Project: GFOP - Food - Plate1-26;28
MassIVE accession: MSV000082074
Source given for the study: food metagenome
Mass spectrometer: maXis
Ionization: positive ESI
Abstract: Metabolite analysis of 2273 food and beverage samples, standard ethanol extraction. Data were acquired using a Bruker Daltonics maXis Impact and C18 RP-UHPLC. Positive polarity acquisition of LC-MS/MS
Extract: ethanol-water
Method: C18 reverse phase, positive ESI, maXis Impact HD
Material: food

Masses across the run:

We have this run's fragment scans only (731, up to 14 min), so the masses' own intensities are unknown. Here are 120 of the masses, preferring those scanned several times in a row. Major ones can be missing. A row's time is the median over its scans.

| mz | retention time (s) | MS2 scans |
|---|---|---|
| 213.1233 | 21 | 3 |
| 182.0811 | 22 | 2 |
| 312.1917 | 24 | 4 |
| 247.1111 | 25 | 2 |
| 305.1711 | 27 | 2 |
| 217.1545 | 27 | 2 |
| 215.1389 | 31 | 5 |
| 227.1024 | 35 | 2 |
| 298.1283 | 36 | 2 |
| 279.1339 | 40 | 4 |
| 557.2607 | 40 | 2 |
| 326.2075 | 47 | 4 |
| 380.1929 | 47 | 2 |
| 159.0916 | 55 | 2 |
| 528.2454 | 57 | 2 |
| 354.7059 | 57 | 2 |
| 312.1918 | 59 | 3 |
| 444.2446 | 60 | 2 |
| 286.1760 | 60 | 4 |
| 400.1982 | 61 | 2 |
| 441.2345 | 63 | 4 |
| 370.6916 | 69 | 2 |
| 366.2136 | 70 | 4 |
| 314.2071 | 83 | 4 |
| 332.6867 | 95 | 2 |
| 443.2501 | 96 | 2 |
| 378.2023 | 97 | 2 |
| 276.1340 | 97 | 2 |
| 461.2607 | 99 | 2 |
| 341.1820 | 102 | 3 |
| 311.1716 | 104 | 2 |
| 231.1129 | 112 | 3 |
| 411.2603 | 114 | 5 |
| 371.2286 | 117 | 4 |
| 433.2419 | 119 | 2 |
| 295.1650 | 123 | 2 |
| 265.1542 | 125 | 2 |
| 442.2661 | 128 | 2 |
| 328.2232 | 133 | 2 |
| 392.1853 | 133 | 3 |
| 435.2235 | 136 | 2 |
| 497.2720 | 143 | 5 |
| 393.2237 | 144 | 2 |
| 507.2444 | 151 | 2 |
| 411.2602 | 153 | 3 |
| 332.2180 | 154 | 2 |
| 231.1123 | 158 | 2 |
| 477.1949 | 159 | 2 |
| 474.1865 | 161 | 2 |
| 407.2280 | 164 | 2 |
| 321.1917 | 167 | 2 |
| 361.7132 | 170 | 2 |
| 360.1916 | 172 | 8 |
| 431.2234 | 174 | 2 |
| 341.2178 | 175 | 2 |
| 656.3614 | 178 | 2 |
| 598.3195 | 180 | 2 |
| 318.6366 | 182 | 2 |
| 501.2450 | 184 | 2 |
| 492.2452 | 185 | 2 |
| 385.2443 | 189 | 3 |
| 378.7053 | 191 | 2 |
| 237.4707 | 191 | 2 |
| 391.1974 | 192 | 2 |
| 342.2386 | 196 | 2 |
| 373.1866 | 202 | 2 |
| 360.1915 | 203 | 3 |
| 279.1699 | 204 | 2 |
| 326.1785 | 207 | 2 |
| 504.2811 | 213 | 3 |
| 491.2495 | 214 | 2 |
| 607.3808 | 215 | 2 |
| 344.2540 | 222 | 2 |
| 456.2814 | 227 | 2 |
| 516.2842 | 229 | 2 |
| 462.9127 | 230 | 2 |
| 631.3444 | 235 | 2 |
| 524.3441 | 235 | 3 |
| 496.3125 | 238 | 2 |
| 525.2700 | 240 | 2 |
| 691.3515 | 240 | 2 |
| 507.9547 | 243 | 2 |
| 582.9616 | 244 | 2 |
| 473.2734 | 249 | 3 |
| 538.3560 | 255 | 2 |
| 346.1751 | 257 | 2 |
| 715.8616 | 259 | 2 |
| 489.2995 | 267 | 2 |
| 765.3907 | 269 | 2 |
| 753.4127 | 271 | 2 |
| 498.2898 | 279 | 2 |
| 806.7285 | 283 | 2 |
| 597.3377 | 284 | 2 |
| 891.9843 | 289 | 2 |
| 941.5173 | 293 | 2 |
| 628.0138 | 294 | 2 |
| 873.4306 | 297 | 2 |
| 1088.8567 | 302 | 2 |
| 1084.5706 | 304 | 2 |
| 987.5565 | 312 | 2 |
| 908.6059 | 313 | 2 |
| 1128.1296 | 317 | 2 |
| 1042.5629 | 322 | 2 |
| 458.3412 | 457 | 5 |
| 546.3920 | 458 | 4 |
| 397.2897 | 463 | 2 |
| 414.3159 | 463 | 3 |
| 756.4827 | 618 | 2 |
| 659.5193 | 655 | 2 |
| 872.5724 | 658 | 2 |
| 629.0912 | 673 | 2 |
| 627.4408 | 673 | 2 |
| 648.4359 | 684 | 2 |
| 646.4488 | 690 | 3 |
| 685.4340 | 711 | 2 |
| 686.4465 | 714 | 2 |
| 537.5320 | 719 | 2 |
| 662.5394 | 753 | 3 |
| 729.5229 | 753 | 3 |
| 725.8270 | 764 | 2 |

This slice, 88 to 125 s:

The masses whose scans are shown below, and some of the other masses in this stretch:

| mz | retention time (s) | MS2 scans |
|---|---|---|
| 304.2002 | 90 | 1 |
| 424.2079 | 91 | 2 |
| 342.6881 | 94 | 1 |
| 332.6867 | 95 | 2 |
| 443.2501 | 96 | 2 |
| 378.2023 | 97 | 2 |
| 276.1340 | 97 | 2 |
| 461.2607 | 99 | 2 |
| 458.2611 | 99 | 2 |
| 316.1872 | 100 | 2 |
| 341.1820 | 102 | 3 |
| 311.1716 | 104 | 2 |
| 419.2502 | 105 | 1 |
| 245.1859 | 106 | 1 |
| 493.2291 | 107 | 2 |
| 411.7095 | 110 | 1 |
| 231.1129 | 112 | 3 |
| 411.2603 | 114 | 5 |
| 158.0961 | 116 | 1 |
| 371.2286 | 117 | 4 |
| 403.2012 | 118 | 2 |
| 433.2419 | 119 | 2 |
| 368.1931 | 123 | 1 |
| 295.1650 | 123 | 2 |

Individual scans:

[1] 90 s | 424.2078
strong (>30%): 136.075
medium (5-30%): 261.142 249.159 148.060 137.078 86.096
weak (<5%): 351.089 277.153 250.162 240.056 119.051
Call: C20H30N3O7+; most likely C20H29N3O7 as [M+H]+. No structure assigned. Estimated probability 1.00.
Chance of each structure for C20H29N3O7 [M+H]+:
  Tyr-Leu-Glu, CC(C)CC(NC(=O)C(N)Cc1ccc(O)cc1)C(=O)NC(CCC(=O)O)C(=O)O 0.49
  Tyr-Ile-Glu, CCC(C)C(NC(=O)C(N)Cc1ccc(O)cc1)C(=O)NC(CCC(=O)O)C(=O)O 0.05
  not listed 0.46

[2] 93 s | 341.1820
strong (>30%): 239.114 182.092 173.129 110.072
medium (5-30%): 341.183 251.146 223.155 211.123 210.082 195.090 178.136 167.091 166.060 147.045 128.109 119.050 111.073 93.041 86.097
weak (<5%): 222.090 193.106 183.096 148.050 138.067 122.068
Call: C15H25N4O5+; most likely C15H24N4O5 as [M+H]+. No structure assigned. This scan alone may not settle the call. Estimated probability 0.91.
Chance of each structure for C15H24N4O5 [M+H]+:
  CC(C)CC(NC(=O)C(Cc1cnc[nH]1)NC(=O)C(C)O)C(=O)O (in silico) 0.09
  CCC(C)C(NC(=O)C(Cc1cnc[nH]1)NC(=O)C(C)O)C(=O)O (in silico) 0.03
  not listed 0.88

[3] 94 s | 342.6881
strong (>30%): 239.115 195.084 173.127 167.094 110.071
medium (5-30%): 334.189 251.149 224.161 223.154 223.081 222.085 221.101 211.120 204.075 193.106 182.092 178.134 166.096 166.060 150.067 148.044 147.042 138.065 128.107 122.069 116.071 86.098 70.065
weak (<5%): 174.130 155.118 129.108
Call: Small ions: 128.107 C7H14NO+, 116.071 C5H10NO2+, 110.071 C5H8N3+, 70.065 C4H8N+. Possible markers: 110.071 (histidine immonium). No formula scored well. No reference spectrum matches.

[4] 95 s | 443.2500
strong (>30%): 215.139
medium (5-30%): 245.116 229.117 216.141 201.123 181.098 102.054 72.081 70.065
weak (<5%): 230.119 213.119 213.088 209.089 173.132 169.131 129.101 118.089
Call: C20H35N4O7+; most likely C20H34N4O7 as [M+H]+. No structure assigned. Estimated probability 0.96.
Chance of each structure for C20H34N4O7 [M+H]+:
  CC(C)C(NC(=O)C1CCCN1C(=O)C(NC(=O)C(N)CCC(=O)O)C(C)C)C(=O)O (in silico) 0.20
  not listed 0.80

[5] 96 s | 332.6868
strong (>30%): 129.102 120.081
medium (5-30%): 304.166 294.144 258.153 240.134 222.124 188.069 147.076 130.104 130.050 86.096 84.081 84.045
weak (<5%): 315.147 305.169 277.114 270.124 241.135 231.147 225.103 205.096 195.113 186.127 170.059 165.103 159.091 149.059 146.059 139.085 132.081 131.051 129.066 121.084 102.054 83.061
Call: Small ions: 130.050 C5H8NO3+, 129.102 C6H13N2O+, 120.081 C8H10N+, 86.096 C5H12N+, 84.045 C4H6NO+. Possible markers: 120.081 (phenylalanine immonium), 86.096 (leucine or isoleucine immonium). No formula scored well. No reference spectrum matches.

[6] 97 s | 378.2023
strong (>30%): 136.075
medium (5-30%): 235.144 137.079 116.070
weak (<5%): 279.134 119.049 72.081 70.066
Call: C19H28N3O5+; most likely C19H27N3O5 as [M+H]+. No structure assigned. Estimated probability 0.97. Class: Carboxylic acids and derivatives.
Chance of each structure for C19H27N3O5 [M+H]+:
  Val-Tyr-Pro, CC(C)C(N)C(=O)NC(Cc1ccc(O)cc1)C(=O)N1CCCC1C(=O)O 0.27
  Tyr-Val-Pro, CC(C)C(NC(=O)C(N)Cc1ccc(O)cc1)C(=O)N1CCCC1C(=O)O 0.20
  not listed 0.53

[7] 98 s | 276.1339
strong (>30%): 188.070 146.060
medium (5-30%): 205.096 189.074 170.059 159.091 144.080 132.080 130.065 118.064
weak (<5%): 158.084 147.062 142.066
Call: [M+H]+ of C14H17N3O3; probably Alanyl-tryptophan, CC(N)C(=O)NC(Cc1c[nH]c2ccccc12)C(=O)O or a near isomer. Estimated probability 0.71. Class: Carboxylic acids and derivatives.

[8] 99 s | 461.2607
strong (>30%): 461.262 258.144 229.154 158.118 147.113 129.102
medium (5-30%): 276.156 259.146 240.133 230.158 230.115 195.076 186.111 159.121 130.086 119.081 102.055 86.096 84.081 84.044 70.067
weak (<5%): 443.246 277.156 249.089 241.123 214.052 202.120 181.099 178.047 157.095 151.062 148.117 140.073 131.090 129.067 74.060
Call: C20H37N4O8+; most likely C20H36N4O8 as [M+H]+. No structure assigned. Estimated probability 0.96. Class: Polypeptides.
Chance of each structure for C20H36N4O8 [M+H]+:
  CCC(C)C(NC(=O)C(C)O)C(=O)NC(CCC(=O)O)C(=O)NC(CCCCN)C(=O)O (in silico) 0.07
  CC(C)CC(NC(=O)C(C)O)C(=O)NC(CCC(=O)O)C(=O)NC(CCCCN)C(=O)O (in silico) 0.05
  not listed 0.88

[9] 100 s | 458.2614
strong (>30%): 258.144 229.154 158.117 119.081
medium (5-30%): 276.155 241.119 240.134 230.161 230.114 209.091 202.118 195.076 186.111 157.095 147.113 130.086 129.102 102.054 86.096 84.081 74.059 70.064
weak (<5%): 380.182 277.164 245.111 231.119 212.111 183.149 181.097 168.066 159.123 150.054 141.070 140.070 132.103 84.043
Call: Assigned ions: 258.144 C11H20N3O4+, 229.154 C11H21N2O3+, 158.117 C8H16NO2+, 119.081 C4H11N2O2+. C20H36N5O7+; most likely C20H35N5O7 as [M+H]+. No structure assigned. Estimated probability 0.90.
Chance of each structure for C20H35N5O7 [M+H]+:
  CCC(C)C(NC(=O)C1CCCN1C(=O)C(CCC(N)=O)NC(=O)C(N)C(C)O)C(=O)O (in silico) 0.07
  CC(C)CC(NC(=O)C1CCCN1C(=O)C(CCC(N)=O)NC(=O)C(N)C(C)O)C(=O)O (in silico) 0.04
  not listed 0.89

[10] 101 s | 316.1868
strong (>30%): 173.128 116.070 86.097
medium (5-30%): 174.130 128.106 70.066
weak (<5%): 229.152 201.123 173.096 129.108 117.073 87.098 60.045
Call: Fragment formulas: 173.128 C8H17N2O2+, 116.070 C5H10NO2+, 86.097 C5H12N+. C14H26N3O5+; most likely C14H25N3O5 as [M+H]+. No structure assigned. Estimated probability 0.98. Class: Carboxylic acids and derivatives.
Chance of each structure for C14H25N3O5 [M+H]+:
  Ser-Ile-Pro, CCC(C)C(NC(=O)C(N)CO)C(=O)N1CCCC1C(=O)O 0.22
  Ser-Leu-Pro, CC(C)CC(NC(=O)C(N)CO)C(=O)N1CCCC1C(=O)O 0.17
  not listed 0.61

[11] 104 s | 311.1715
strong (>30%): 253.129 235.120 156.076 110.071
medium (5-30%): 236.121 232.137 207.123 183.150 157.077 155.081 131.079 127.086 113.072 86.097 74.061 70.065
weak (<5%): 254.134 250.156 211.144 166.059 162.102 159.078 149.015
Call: C14H23N4O4+; most likely C14H22N4O4 as [M+H]+. No structure assigned. Estimated probability 0.88.

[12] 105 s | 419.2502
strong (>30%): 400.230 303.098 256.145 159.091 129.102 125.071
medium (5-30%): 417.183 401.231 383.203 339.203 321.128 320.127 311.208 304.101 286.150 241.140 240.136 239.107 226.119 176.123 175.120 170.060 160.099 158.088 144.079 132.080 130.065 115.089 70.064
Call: Small ions: 159.091 C10H11N2+, 132.080 C9H10N+, 130.065 C9H8N+, 129.102 C6H13N2O+. Possible markers: 159.091 (tryptophan immonium). No formula scored well. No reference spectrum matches.

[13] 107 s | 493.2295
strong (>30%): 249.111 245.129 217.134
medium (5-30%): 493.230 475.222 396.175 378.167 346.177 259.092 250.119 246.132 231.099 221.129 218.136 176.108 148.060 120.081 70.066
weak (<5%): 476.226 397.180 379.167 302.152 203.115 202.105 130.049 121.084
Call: C23H33N4O8+; most likely C23H32N4O8 as [M+H]+. No structure assigned. Estimated probability 1.00. Class: Polypeptides.
Chance of each structure for C23H32N4O8 [M+H]+:
  CC(O)C(NC(=O)C(Cc1ccccc1)NC(=O)C1CCCN1)C(=O)NC(CCC(=O)O)C(=O)O (in silico) 0.20
  not listed 0.80

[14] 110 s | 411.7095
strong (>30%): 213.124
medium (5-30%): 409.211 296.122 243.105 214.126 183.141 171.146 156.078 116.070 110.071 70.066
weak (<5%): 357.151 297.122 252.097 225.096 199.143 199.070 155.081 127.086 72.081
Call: Small ions: 116.070 C5H10NO2+, 110.071 C5H8N3+. No formula scored well. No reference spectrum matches.

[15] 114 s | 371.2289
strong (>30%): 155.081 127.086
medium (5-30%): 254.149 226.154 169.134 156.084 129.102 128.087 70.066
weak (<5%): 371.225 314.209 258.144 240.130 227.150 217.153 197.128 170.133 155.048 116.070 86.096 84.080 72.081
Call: Fragment formulas: 155.081 C7H11N2O2+, 129.102 C6H13N2O+, 127.086 C6H11N2O+. C17H31N4O5+; most likely C17H30N4O5 as [M+H]+. No structure assigned. Estimated probability 1.00. Class: Polypeptides.
Chance of each structure for C17H30N4O5 [M+H]+:
  CC(C)C(NC(=O)C(NC(=O)C1CCCN1C(=O)CN)C(C)C)C(=O)O (in silico) 0.20
  not listed 0.80

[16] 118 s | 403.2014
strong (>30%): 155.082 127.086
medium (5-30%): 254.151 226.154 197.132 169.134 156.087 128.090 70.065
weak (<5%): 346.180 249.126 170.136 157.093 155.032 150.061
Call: C17H31N4O5S+; most likely C17H30N4O5S as [M+H]+. No structure assigned. Estimated probability 0.99. Class: Polypeptides.
Chance of each structure for C17H30N4O5S [M+H]+:
  CSCCC(NC(=O)C(NC(=O)C1CCCN1C(=O)CN)C(C)C)C(=O)O (in silico) 0.20
  not listed 0.80

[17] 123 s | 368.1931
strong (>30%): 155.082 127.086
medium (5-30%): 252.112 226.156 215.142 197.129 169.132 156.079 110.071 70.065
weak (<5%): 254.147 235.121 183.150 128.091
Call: Assigned ions: 252.112 C15H14N3O+, 155.082 C7H11N2O2+, 127.086 C6H11N2O+, 110.071 C5H8N3+, 70.065 C4H8N+. C16H26N5O5+; most likely C16H25N5O5 as [M+H]+. No structure assigned. Estimated probability 0.86. Class: Carboxylic acids and derivatives.

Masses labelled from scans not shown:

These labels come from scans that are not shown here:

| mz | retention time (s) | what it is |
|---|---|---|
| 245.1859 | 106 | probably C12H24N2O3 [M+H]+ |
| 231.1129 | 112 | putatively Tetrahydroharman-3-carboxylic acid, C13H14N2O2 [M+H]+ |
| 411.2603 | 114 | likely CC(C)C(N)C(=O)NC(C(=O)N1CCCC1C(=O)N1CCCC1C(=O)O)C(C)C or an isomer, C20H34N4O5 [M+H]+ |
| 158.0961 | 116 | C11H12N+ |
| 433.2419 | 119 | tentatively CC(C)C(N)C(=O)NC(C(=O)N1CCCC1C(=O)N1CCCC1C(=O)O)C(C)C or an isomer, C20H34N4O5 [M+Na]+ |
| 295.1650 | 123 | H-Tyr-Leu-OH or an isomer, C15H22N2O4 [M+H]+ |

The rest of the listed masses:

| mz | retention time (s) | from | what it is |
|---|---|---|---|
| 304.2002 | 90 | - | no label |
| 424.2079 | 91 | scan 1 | probably C20H29N3O7 [M+H]+ |
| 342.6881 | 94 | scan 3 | no label |
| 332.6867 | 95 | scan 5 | no label |
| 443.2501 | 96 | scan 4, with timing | probably [M+H-H2O]+ of the molecule that gives 461.2607 (C20H36N4O8) |
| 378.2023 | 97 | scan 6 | probably C19H27N3O5 [M+H]+ |
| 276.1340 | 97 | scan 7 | likely Alanyl-tryptophan or an isomer, C14H17N3O3 [M+H]+ |
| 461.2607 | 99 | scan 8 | probably C20H36N4O8 [M+H]+ |
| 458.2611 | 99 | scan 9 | probably C20H35N5O7 [M+H]+ |
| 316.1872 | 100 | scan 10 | probably C14H25N3O5 [M+H]+ |
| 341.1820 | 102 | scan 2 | probably C15H24N4O5 [M+H]+ |
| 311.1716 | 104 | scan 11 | probably C14H22N4O4 [M+H]+ |
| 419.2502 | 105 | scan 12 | no label |
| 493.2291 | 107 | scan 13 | probably C23H32N4O8 [M+H]+ |
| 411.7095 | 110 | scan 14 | no label |
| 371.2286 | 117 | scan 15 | probably C17H30N4O5 [M+H]+ |
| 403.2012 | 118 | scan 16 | probably C17H30N4O5S [M+H]+ |
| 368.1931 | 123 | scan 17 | probably C16H25N5O5 [M+H]+ |

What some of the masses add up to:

- At 99 s, 2 masses probably come from one molecule, C20H36N4O8: 461.2607 [M+H]+ and 443.2501 [M+H-H2O]+.